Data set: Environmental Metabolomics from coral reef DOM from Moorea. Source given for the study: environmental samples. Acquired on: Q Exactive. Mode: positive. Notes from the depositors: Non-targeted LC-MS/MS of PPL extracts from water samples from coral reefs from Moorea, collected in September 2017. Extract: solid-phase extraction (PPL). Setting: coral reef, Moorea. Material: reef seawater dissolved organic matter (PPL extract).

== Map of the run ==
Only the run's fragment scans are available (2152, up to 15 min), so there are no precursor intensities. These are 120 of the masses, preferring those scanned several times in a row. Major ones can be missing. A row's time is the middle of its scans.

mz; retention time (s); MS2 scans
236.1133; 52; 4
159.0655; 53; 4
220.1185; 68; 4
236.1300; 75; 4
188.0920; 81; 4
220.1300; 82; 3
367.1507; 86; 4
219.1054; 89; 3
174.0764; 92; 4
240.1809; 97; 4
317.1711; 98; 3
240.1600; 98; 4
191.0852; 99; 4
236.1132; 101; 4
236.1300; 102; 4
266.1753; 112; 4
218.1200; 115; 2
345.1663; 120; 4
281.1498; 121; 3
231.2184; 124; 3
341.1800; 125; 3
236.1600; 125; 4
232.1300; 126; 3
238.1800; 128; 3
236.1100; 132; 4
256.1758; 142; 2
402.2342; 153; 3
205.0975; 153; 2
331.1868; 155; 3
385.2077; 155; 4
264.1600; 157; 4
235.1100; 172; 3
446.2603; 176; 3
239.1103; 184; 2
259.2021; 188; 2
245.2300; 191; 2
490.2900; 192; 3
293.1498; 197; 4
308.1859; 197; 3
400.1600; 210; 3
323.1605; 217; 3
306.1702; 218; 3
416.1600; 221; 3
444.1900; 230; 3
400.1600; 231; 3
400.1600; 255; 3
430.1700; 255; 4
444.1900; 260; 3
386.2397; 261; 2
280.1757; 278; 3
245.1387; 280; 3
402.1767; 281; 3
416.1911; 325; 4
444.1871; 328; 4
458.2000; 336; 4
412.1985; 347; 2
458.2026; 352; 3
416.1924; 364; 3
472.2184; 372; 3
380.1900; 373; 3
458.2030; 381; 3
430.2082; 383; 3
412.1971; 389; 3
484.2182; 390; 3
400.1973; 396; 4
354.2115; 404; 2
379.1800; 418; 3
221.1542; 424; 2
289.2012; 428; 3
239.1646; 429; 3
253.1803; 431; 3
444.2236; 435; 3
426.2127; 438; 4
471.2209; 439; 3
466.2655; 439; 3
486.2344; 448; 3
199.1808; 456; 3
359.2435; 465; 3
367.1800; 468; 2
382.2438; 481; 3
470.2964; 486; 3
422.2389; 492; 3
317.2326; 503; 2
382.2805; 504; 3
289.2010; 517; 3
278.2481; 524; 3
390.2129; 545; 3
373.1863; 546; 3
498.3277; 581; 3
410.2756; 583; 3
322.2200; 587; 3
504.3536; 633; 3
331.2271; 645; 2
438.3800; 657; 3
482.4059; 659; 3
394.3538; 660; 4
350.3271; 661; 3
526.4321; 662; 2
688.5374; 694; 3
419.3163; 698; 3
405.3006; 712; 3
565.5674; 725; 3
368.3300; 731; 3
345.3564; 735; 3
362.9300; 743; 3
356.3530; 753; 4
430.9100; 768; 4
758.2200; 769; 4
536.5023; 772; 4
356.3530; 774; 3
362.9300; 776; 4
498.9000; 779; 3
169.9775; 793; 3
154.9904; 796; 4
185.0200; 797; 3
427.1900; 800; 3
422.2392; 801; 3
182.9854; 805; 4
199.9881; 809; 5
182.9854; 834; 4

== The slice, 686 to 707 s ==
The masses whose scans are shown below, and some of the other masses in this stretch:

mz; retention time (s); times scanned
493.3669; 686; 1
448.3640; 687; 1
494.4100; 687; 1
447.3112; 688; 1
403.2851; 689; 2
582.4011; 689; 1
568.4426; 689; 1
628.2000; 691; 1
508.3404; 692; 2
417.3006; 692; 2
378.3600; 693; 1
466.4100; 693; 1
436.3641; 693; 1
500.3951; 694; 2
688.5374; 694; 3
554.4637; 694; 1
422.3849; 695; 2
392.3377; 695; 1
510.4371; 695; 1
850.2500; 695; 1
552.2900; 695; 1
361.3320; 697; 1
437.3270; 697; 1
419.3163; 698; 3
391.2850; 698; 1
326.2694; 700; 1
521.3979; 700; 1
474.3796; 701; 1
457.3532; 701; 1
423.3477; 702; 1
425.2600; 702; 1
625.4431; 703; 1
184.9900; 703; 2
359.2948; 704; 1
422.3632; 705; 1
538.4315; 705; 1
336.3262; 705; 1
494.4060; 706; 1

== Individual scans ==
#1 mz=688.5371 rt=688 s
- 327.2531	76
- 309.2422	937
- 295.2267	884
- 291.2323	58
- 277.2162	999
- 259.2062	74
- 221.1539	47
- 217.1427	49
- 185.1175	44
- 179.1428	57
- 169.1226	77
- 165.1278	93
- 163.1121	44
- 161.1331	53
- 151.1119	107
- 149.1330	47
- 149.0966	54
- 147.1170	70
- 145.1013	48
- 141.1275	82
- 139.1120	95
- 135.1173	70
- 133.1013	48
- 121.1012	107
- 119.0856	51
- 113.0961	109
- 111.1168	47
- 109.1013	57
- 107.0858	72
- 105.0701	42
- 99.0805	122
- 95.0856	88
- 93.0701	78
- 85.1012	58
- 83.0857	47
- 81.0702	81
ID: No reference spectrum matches. Candidate ion formulas, none certain: C38H74NO9+ 0.81. The first would be C38H73NO9 as [M+H]+. If C38H74NO9+: fragment formulas: 327.2531 C19H35O4+, 309.2422 C19H33O3+, 295.2267 C18H31O3+, 291.2323 C19H31O2+, 277.2162 C18H29O2+, 259.2062 C18H27O+, 221.1539 C14H21O2+, 185.1175 C10H17O3+, 179.1428 C12H19O+, 169.1226 C10H17O2+, 165.1278 C11H17O+, 163.1121 C11H15O+, 161.1331 C12H17+, 151.1119 C10H15O+, 149.1330 C11H17+, 149.0966 C10H13O+, 147.1170 C11H15+, 145.1013 C11H13+, 141.1275 C9H17O+, 139.1120 C9H15O+, 135.1173 C10H15+, 133.1013 C10H13+, 121.1012 C9H13+, 119.0856 C9H11+, 113.0961 C7H13O+, 111.1168 C8H15+, 109.1013 C8H13+, 107.0858 C8H11+, 105.0701 C8H9+, 99.0805 C6H11O+, 95.0856 C7H11+, 93.0701 C7H9+, 85.1012 C6H13+, 83.0857 C6H11+, 81.0702 C6H9+.

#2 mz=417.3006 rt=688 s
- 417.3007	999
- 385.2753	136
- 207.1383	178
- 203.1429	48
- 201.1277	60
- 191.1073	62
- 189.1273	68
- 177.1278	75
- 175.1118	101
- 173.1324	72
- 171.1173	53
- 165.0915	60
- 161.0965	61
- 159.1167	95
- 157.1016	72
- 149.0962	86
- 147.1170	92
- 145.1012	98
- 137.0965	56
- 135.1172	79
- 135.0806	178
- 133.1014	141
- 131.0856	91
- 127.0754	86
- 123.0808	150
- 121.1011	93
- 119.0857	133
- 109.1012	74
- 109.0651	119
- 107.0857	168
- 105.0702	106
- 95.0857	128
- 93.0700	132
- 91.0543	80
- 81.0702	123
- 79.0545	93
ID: The ion is C26H41O4+. Estimated probability 1.00.
Fragment ions:
- 79.0545 = C6H7+
- 81.0702 = C6H9+
- 91.0543 = C7H7+
- 93.0700 = C7H9+
- 95.0857 = C7H11+
- 105.0702 = C8H9+
- 107.0857 = C8H11+
- 109.0651 = C7H9O+
- 109.1012 = C8H13+
- 119.0857 = C9H11+
- 121.1011 = C9H13+
- 123.0808 = C8H11O+
- 127.0754 = C7H11O2+
- 131.0856 = C10H11+
- 133.1014 = C10H13+
- 135.0806 = C9H11O+
- 135.1172 = C10H15+
- 137.0965 = C9H13O+
- 145.1012 = C11H13+
- 147.1170 = C11H15+
- 149.0962 = C10H13O+
- 157.1016 = C12H13+
- 159.1167 = C12H15+
- 161.0965 = C11H13O+
- 165.0915 = C10H13O2+
- 171.1173 = C13H15+
- 173.1324 = C13H17+
- 175.1118 = C12H15O+
- 177.1278 = C12H17O+
- 189.1273 = C13H17O+
- 191.1073 = C12H15O2+
- 201.1277 = C14H17O+
- 203.1429 = C14H19O+
- 207.1383 = C13H19O2+
- 385.2753 = C25H37O3+ (CH4O lost)
- 417.3007 = C26H41O4+ precursor

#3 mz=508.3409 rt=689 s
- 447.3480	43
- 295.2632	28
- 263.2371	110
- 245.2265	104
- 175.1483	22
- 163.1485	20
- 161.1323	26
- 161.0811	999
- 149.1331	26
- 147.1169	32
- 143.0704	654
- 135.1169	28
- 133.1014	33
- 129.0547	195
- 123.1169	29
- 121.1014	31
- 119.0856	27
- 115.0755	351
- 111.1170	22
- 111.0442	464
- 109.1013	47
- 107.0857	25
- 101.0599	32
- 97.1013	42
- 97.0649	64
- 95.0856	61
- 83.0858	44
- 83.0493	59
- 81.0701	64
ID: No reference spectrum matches. Candidate ion formulas, none certain: C25H51NO7P+ 0.63. The first would be C25H50NO7P as [M+H]+. If C25H51NO7P+: peaks explained: 263.2371 C18H31O+, 245.2265 C18H29+, 161.0811 C7H13O4+, 143.0704 C7H11O3+, 129.0547 C6H9O3+, 115.0755 C6H11O2+, 111.0442 C6H7O2+, 109.1013 C8H13+, 97.1013 C7H13+, 97.0649 C6H9O+, 95.0856 C7H11+, 83.0858 C6H11+, 83.0493 C5H7O+, 81.0701 C6H9+.

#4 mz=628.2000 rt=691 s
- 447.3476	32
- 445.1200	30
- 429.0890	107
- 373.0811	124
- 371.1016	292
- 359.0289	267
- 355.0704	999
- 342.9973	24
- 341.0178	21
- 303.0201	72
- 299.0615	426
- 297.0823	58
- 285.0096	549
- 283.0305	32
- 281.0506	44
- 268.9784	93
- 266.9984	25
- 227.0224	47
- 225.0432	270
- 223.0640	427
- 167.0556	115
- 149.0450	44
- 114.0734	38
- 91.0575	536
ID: Reads as siloxane background ion. Estimated probability 0.95.

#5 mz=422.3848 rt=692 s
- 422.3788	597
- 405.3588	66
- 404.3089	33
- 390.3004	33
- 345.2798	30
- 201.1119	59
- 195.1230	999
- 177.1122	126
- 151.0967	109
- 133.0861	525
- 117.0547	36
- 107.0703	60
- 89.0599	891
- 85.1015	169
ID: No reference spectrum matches. No confident formula. By mass alone: 151.0967 C6H15O4+, 133.0861 C6H13O3+, 107.0703 C4H11O3+, 89.0599 C4H9O2+, 85.1015 C6H13+. Commonly read as 133.0861 (polyethylene glycol unit), 89.0599 (polyethylene glycol unit), though other structures fit.

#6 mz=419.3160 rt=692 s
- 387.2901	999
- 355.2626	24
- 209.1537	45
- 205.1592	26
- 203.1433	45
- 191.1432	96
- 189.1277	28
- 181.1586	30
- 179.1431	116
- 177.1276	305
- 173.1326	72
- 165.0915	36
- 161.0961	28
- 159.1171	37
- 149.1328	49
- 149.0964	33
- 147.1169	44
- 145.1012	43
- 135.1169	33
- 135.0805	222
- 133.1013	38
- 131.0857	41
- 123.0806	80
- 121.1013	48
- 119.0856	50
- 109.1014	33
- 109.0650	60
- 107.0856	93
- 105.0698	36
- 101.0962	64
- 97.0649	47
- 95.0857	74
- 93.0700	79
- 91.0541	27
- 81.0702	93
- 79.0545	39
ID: Level 3: related to the [M+H]+ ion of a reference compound, COC(=O)CCC(C)C1CCC2C3CC(=O)C4CC(O)CCC4(C)C3CCC12C, with +CH2 (+14.0157 Da). Ion C26H43O4+, neutral C26H42O4. Treat the relationship as a lead only.
Fragment ions:
- 81.0702 = C6H9+
- 91.0541 = C7H7+
- 93.0700 = C7H9+
- 95.0857 = C7H11+
- 105.0698 = C8H9+
- 107.0856 = C8H11+
- 109.0650 = C7H9O+
- 109.1014 = C8H13+
- 119.0856 = C9H11+
- 121.1013 = C9H13+
- 123.0806 = C8H11O+
- 131.0857 = C10H11+
- 133.1013 = C10H13+
- 135.0805 = C9H11O+
- 135.1169 = C10H15+
- 145.1012 = C11H13+
- 147.1169 = C11H15+
- 149.0964 = C10H13O+
- 149.1328 = C11H17+
- 159.1171 = C12H15+
- 173.1326 = C13H17+
- 177.1276 = C12H17O+
- 189.1277 = C13H17O+
- 191.1432 = C13H19O+
- 203.1433 = C14H19O+
- 205.1592 = C14H21O+
- 209.1537 = C13H21O2+
- 387.2901 = C25H39O3+ (CH4O lost)

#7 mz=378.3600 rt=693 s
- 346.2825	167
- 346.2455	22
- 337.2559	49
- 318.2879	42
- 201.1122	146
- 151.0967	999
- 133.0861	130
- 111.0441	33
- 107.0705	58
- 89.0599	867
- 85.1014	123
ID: Ion C21H48NO4+, likely [M+NH4]+ of C21H44O4; structure open. Estimated probability 0.91.
Fragment ions:
- 85.1014 = C6H13+
- 107.0705 = C4H11O3+
- 151.0967 = C6H15O4+
Structure candidates for C21H44O4 [M+NH4]+, most likely first:
- 0.46 2-[2-(2-pentadecoxyethoxy)ethoxy]ethanol, CCCCCCCCCCCCCCCOCCOCCOCCO
- 0.54 other

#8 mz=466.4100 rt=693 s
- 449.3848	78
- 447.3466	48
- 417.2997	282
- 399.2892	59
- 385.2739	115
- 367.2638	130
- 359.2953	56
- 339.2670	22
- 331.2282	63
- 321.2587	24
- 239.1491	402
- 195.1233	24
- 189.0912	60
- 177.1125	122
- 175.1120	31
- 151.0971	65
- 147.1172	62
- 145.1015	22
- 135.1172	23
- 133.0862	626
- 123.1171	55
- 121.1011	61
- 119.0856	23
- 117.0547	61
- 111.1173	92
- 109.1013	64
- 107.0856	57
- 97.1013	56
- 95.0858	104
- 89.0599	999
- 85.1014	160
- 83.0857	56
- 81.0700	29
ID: [M+NH4]+ of C25H52O6; a weak lead is CCCCCCCCCCCCCCCOCCOCCOCCOCCOCCO or something close to it. Estimated probability 0.52.
Fragment ions:
- 83.0857 = C6H11+
- 85.1014 = C6H13+
- 95.0858 = C7H11+
- 97.1013 = C7H13+
- 107.0856 = C8H11+
- 109.1013 = C8H13+
- 111.1173 = C8H15+
- 117.0547 = C5H9O3+
- 121.1011 = C9H13+
- 123.1171 = C9H15+
- 147.1172 = C11H15+
- 151.0971 = C6H15O4+
- 239.1491 = C10H23O6+
- 449.3848 = C25H53O6+ (NH3 lost)
Structure candidates for C25H52O6 [M+NH4]+, most likely first:
- 0.34 CCCCCCCCCCCCCCCOCCOCCOCCOCCOCCO
- 0.66 other

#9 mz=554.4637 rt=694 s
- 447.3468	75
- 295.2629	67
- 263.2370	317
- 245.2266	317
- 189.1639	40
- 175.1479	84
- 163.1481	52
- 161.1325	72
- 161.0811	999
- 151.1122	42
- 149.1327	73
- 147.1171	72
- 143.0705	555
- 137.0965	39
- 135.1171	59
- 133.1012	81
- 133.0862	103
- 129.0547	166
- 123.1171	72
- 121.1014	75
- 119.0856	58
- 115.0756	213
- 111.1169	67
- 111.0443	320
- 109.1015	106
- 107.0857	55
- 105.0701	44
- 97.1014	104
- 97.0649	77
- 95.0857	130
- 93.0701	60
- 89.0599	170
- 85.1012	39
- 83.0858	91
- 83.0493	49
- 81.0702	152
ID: [M+NH4]+ of C29H60O8; a weak lead is CCCCCCCCCCCCCCCOCCOCCOCCOCCOCCOCCOCCO or something close to it. Estimated probability 0.51.
Fragment ions:
- 81.0702 = C6H9+
- 83.0493 = C5H7O+
- 83.0858 = C6H11+
- 93.0701 = C7H9+
- 95.0857 = C7H11+
- 97.0649 = C6H9O+
- 97.1014 = C7H13+
- 105.0701 = C8H9+
- 107.0857 = C8H11+
- 109.1015 = C8H13+
- 111.0443 = C6H7O2+
- 111.1169 = C8H15+
- 115.0756 = C6H11O2+
- 119.0856 = C9H11+
- 121.1014 = C9H13+
- 123.1171 = C9H15+
- 129.0547 = C6H9O3+
- 133.1012 = C10H13+
- 135.1171 = C10H15+
- 143.0705 = C7H11O3+
- 147.1171 = C11H15+
- 149.1327 = C11H17+
- 151.1122 = C10H15O+
- 161.0811 = C7H13O4+
- 161.1325 = C12H17+
- 163.1481 = C12H19+
- 175.1479 = C13H19+
- 189.1639 = C14H21+
- 245.2266 = C18H29+
- 263.2370 = C18H31O+
- 295.2629 = C19H35O2+
Structure candidates for C29H60O8 [M+NH4]+, most likely first:
- 0.27 CCCCCCCCCCCCCCCOCCOCCOCCOCCOCCOCCOCCO
- 0.73 other

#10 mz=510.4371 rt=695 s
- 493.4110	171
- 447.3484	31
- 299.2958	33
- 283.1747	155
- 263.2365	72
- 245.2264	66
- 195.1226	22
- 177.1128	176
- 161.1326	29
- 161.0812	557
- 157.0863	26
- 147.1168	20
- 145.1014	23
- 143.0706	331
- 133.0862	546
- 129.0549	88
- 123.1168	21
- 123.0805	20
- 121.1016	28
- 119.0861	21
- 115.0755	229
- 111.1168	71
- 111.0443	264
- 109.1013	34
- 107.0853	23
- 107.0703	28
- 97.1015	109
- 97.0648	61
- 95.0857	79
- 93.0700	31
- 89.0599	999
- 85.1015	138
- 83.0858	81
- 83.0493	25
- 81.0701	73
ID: [M+NH4]+ of C27H56O7; a weak lead is CCCCCCCCCCCCCCCOCCOCCOCCOCCOCCOCCO or something close to it. Estimated probability 0.51.
Fragment ions:
- 81.0701 = C6H9+
- 83.0858 = C6H11+
- 85.1015 = C6H13+
- 95.0857 = C7H11+
- 97.0648 = C6H9O+
- 97.1015 = C7H13+
- 111.0443 = C6H7O2+
- 111.1168 = C8H15+
- 115.0755 = C6H11O2+
- 129.0549 = C6H9O3+
- 143.0706 = C7H11O3+
- 161.0812 = C7H13O4+
- 245.2264 = C18H29+
- 263.2365 = C18H31O+
- 283.1747 = C12H27O7+
- 493.4110 = C27H57O7+ (NH3 lost)
Structure candidates for C27H56O7 [M+NH4]+, most likely first:
- 0.27 CCCCCCCCCCCCCCCOCCOCCOCCOCCOCCOCCO
- 0.73 other

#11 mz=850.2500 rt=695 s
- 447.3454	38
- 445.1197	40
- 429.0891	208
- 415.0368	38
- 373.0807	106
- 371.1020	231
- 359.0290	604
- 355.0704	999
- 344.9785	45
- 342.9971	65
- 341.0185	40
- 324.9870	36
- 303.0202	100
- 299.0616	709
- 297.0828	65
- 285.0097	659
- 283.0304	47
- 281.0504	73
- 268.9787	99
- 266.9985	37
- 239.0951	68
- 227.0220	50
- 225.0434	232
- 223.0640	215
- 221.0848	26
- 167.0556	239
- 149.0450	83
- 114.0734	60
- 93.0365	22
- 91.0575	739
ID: Reads as siloxane background ion. Estimated probability 0.95.

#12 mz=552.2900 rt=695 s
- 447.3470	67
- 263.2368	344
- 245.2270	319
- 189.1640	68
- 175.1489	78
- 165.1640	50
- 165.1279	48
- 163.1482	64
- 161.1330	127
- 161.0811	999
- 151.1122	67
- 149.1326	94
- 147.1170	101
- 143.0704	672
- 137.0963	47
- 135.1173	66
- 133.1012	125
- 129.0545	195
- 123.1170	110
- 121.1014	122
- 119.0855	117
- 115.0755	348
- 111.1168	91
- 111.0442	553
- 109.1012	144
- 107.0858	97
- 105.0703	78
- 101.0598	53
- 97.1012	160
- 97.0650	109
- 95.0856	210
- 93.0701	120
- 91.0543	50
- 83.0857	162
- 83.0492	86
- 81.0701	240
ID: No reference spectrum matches. Candidate ion formulas, none certain: C31H42N3O4S+ 0.44. By mass alone: 165.1640 C12H21+, 163.1482 C12H19+, 161.1330 C12H17+, 161.0811 C7H13O4+, 151.1122 C10H15O+, 149.1326 C11H17+, 147.1170 C11H15+, 143.0704 C7H11O3+, 135.1173 C10H15+, 133.1012 C10H13+, 129.0545 C6H9O3+, 123.1170 C9H15+, 121.1014 C9H13+, 119.0855 C9H11+, 115.0755 C6H11O2+, 111.1168 C8H15+, 111.0442 C6H7O2+, 109.1012 C8H13+, 107.0858 C8H11+, 105.0703 C8H9+, 101.0598 C5H9O2+, 97.1012 C7H13+, 97.0650 C6H9O+, 95.0856 C7H11+, 93.0701 C7H9+, 91.0543 C7H7+, 83.0857 C6H11+, 83.0492 C5H7O+, 81.0701 C6H9+.

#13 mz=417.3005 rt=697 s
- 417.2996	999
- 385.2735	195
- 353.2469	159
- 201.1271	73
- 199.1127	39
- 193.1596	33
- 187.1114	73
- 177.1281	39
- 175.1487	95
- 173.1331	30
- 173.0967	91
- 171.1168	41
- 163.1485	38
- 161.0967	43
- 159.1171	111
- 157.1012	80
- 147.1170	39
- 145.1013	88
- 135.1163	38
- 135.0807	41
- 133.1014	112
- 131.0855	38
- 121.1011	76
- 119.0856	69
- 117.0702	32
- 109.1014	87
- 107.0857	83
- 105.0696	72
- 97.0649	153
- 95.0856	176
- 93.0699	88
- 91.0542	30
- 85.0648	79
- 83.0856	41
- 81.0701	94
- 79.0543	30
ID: The ion is C26H41O4+. Estimated probability 0.97.
Fragment ions:
- 79.0543 = C6H7+
- 81.0701 = C6H9+
- 83.0856 = C6H11+
- 85.0648 = C5H9O+
- 91.0542 = C7H7+
- 93.0699 = C7H9+
- 95.0856 = C7H11+
- 97.0649 = C6H9O+
- 105.0696 = C8H9+
- 107.0857 = C8H11+
- 109.1014 = C8H13+
- 117.0702 = C9H9+
- 119.0856 = C9H11+
- 121.1011 = C9H13+
- 131.0855 = C10H11+
- 133.1014 = C10H13+
- 135.0807 = C9H11O+
- 135.1163 = C10H15+
- 145.1013 = C11H13+
- 147.1170 = C11H15+
- 157.1012 = C12H13+
- 159.1171 = C12H15+
- 161.0967 = C11H13O+
- 163.1485 = C12H19+
- 171.1168 = C13H15+
- 173.0967 = C12H13O+
- 173.1331 = C13H17+
- 175.1487 = C13H19+
- 177.1281 = C12H17O+
- 187.1114 = C13H15O+
- 193.1596 = C13H21O+
- 199.1127 = C14H15O+
- 201.1271 = C14H17O+
- 353.2469 = C24H33O2+
- 385.2735 = C25H37O3+ (CH4O lost)
- 417.2996 = C26H41O4+ precursor

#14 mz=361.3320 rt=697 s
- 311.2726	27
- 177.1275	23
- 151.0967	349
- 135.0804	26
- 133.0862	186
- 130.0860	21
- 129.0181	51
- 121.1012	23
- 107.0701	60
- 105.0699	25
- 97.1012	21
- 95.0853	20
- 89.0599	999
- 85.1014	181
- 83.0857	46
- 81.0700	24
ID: Likely 2-[2-(2-pentadecoxyethoxy)ethoxy]ethanol, CCCCCCCCCCCCCCCOCCOCCOCCO or a close isomer (C21H44O4, [M+H]+). Estimated probability 0.73. Class: Organooxygen compounds.
Fragment ions:
- 83.0857 = C6H11+
- 85.1014 = C6H13+
- 107.0701 = C4H11O3+
- 151.0967 = C6H15O4+

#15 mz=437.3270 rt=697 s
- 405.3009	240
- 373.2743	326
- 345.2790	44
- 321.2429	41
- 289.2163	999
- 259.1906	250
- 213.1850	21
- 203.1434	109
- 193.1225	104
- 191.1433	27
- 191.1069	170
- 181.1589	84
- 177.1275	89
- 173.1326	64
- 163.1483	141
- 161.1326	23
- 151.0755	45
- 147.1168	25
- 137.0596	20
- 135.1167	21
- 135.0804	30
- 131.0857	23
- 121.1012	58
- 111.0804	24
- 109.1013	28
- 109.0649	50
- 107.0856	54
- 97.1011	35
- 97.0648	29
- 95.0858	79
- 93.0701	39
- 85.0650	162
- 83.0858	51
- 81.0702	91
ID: Ion C26H45O5+, likely [M+H]+ of C26H44O5; structure open. Estimated probability 0.85.
Fragment ions:
- 81.0702 = C6H9+
- 83.0858 = C6H11+
- 85.0650 = C5H9O+
- 95.0858 = C7H11+
- 107.0856 = C8H11+
- 109.0649 = C7H9O+
- 121.1012 = C9H13+
- 151.0755 = C9H11O2+
- 163.1483 = C12H19+
- 173.1326 = C13H17+
- 177.1275 = C12H17O+
- 181.1589 = C12H21O+
- 191.1069 = C12H15O2+
- 193.1225 = C12H17O2+
- 203.1434 = C14H19O+
- 259.1906 = C14H27O4+
- 289.2163 = C19H29O2+
- 321.2429 = C20H33O3+
- 345.2790 = C23H37O2+ (C3H8O3 lost)
- 373.2743 = C24H37O3+
- 405.3009 = C25H41O4+ (CH4O lost)

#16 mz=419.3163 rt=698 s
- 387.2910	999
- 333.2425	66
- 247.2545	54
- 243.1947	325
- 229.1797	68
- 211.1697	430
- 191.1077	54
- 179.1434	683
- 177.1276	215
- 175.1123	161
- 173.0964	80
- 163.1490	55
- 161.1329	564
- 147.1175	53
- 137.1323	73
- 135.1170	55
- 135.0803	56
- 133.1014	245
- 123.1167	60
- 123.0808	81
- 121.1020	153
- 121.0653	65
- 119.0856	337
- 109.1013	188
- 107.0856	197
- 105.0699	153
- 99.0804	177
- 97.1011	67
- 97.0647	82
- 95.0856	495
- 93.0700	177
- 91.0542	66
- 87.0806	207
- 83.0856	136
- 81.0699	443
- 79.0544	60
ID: The ion is C26H43O4+. Estimated probability 0.98.
Fragment ions:
- 79.0544 = C6H7+
- 81.0699 = C6H9+
- 83.0856 = C6H11+
- 87.0806 = C5H11O+
- 91.0542 = C7H7+
- 93.0700 = C7H9+
- 95.0856 = C7H11+
- 97.0647 = C6H9O+
- 97.1011 = C7H13+
- 99.0804 = C6H11O+
- 105.0699 = C8H9+
- 107.0856 = C8H11+
- 109.1013 = C8H13+
- 119.0856 = C9H11+
- 121.0653 = C8H9O+
- 121.1020 = C9H13+
- 123.0808 = C8H11O+
- 123.1167 = C9H15+
- 133.1014 = C10H13+
- 135.0803 = C9H11O+
- 135.1170 = C10H15+
- 137.1323 = C10H17+
- 147.1175 = C11H15+
- 161.1329 = C12H17+
- 163.1490 = C12H19+
- 173.0964 = C12H13O+
- 175.1123 = C12H15O+
- 177.1276 = C12H17O+
- 179.1434 = C12H19O+
- 191.1077 = C12H15O2+
- 211.1697 = C13H23O2+
- 229.1797 = C13H25O3+
- 333.2425 = C21H33O3+ (C5H10O lost)
- 387.2910 = C25H39O3+ (CH4O lost)

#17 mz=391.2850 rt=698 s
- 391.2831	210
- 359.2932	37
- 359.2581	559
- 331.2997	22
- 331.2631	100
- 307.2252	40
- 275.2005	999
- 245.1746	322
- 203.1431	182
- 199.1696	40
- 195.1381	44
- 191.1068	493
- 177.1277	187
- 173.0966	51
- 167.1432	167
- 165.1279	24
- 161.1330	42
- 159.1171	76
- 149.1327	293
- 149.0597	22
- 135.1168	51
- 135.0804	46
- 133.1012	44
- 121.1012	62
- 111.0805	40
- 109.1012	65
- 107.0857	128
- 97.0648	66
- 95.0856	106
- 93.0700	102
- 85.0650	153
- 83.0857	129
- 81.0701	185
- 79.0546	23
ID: Ion formula probably C24H39O4+. Estimated probability 0.88.
Fragment ions:
- 81.0701 = C6H9+
- 83.0857 = C6H11+
- 85.0650 = C5H9O+
- 93.0700 = C7H9+
- 95.0856 = C7H11+
- 97.0648 = C6H9O+
- 107.0857 = C8H11+
- 109.1012 = C8H13+
- 111.0805 = C7H11O+
- 121.1012 = C9H13+
- 133.1012 = C10H13+
- 135.0804 = C9H11O+
- 135.1168 = C10H15+
- 149.1327 = C11H17+
- 159.1171 = C12H15+
- 161.1330 = C12H17+
- 167.1432 = C11H19O+
- 173.0966 = C12H13O+
- 177.1277 = C12H17O+
- 191.1068 = C12H15O2+
- 195.1381 = C12H19O2+
- 203.1431 = C14H19O+
- 245.1746 = C13H25O4+
- 275.2005 = C18H27O2+
- 331.2631 = C22H35O2+ (C2H4O2 lost)
- 359.2581 = C23H35O3+ (CH4O lost)
- 391.2831 = C24H39O4+ precursor

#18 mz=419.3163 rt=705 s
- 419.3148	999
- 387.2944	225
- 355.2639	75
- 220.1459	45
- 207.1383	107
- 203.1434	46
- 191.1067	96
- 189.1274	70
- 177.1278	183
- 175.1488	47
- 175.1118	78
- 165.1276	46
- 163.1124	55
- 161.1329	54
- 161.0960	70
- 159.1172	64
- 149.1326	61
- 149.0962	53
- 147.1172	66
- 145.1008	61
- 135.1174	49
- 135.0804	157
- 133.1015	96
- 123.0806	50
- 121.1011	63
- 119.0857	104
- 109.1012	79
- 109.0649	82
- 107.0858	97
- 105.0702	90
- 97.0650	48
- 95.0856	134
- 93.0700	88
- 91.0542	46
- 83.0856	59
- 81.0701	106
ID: The ion is C26H43O4+. Estimated probability 1.00.
Fragment ions:
- 81.0701 = C6H9+
- 83.0856 = C6H11+
- 91.0542 = C7H7+
- 93.0700 = C7H9+
- 95.0856 = C7H11+
- 97.0650 = C6H9O+
- 105.0702 = C8H9+
- 107.0858 = C8H11+
- 109.0649 = C7H9O+
- 109.1012 = C8H13+
- 119.0857 = C9H11+
- 121.1011 = C9H13+
- 123.0806 = C8H11O+
- 133.1015 = C10H13+
- 135.0804 = C9H11O+
- 135.1174 = C10H15+
- 145.1008 = C11H13+
- 147.1172 = C11H15+
- 149.0962 = C10H13O+
- 149.1326 = C11H17+
- 159.1172 = C12H15+
- 161.0960 = C11H13O+
- 161.1329 = C12H17+
- 163.1124 = C11H15O+
- 165.1276 = C11H17O+
- 175.1118 = C12H15O+
- 175.1488 = C13H19+
- 177.1278 = C12H17O+
- 189.1274 = C13H17O+
- 191.1067 = C12H15O2+
- 203.1434 = C14H19O+
- 207.1383 = C13H19O2+
- 220.1459 = C14H20O2+•
- 355.2639 = C24H35O2+
- 419.3148 = C26H43O4+ precursor

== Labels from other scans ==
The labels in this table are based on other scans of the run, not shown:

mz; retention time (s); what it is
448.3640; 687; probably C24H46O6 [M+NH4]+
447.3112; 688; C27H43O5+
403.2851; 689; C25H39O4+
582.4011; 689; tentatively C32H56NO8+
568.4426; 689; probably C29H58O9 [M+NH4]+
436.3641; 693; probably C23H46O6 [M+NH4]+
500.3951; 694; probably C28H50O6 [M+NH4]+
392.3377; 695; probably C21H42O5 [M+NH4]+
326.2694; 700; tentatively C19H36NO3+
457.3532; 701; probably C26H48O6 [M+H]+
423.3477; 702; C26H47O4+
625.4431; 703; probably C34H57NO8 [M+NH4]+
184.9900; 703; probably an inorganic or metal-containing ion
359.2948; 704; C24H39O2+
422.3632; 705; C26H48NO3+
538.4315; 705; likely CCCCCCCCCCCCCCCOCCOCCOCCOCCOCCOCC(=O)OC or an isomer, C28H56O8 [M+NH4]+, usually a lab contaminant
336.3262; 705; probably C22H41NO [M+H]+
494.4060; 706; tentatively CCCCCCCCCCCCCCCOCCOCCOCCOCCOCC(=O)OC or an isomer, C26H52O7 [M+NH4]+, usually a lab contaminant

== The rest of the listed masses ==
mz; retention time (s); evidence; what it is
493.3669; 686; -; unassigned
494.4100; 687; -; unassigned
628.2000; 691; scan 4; probably a siloxane background ion
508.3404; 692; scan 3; unassigned
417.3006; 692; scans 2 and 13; C26H41O4+
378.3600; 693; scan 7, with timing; probably [M+NH4]+ of the molecule that gives 361.3320 (likely 2-[2-(2-pentadecoxyethoxy)ethoxy]ethanol or an isomer), usually a lab contaminant
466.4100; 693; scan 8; tentatively CCCCCCCCCCCCCCCOCCOCCOCCOCCOCCO or an isomer, C25H52O6 [M+NH4]+, usually a lab contaminant
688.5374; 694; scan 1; unassigned
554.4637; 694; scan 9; tentatively CCCCCCCCCCCCCCCOCCOCCOCCOCCOCCOCCOCCO or an isomer, C29H60O8 [M+NH4]+, usually a lab contaminant
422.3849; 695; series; likely an ethoxylated polymer, in a series with steps of C2H4O
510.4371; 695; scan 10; tentatively CCCCCCCCCCCCCCCOCCOCCOCCOCCOCCOCCO or an isomer, C27H56O7 [M+NH4]+, usually a lab contaminant
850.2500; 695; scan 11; probably a siloxane background ion
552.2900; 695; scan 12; unassigned
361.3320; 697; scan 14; likely 2-[2-(2-pentadecoxyethoxy)ethoxy]ethanol or an isomer, C21H44O4 [M+H]+, usually a lab contaminant
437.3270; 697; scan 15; probably C26H44O5 [M+H]+
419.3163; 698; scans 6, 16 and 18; probably C26H42O4 [M+H]+
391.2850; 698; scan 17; tentatively C24H39O4+
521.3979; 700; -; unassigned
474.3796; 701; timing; probably [M+NH4]+ of the molecule that gives 457.3532 (C26H48O6)
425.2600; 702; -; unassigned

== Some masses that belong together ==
- At 697 s, 2 masses probably come from one molecule, likely 2-[2-(2-pentadecoxyethoxy)ethoxy]ethanol or an isomer (C21H44O4), usually a lab contaminant: 361.3320 [M+H]+ and 378.3600 [M+NH4]+.
- At 701 s, 2 masses probably come from one molecule, C26H48O6: 457.3532 [M+H]+ and 474.3796 [M+NH4]+.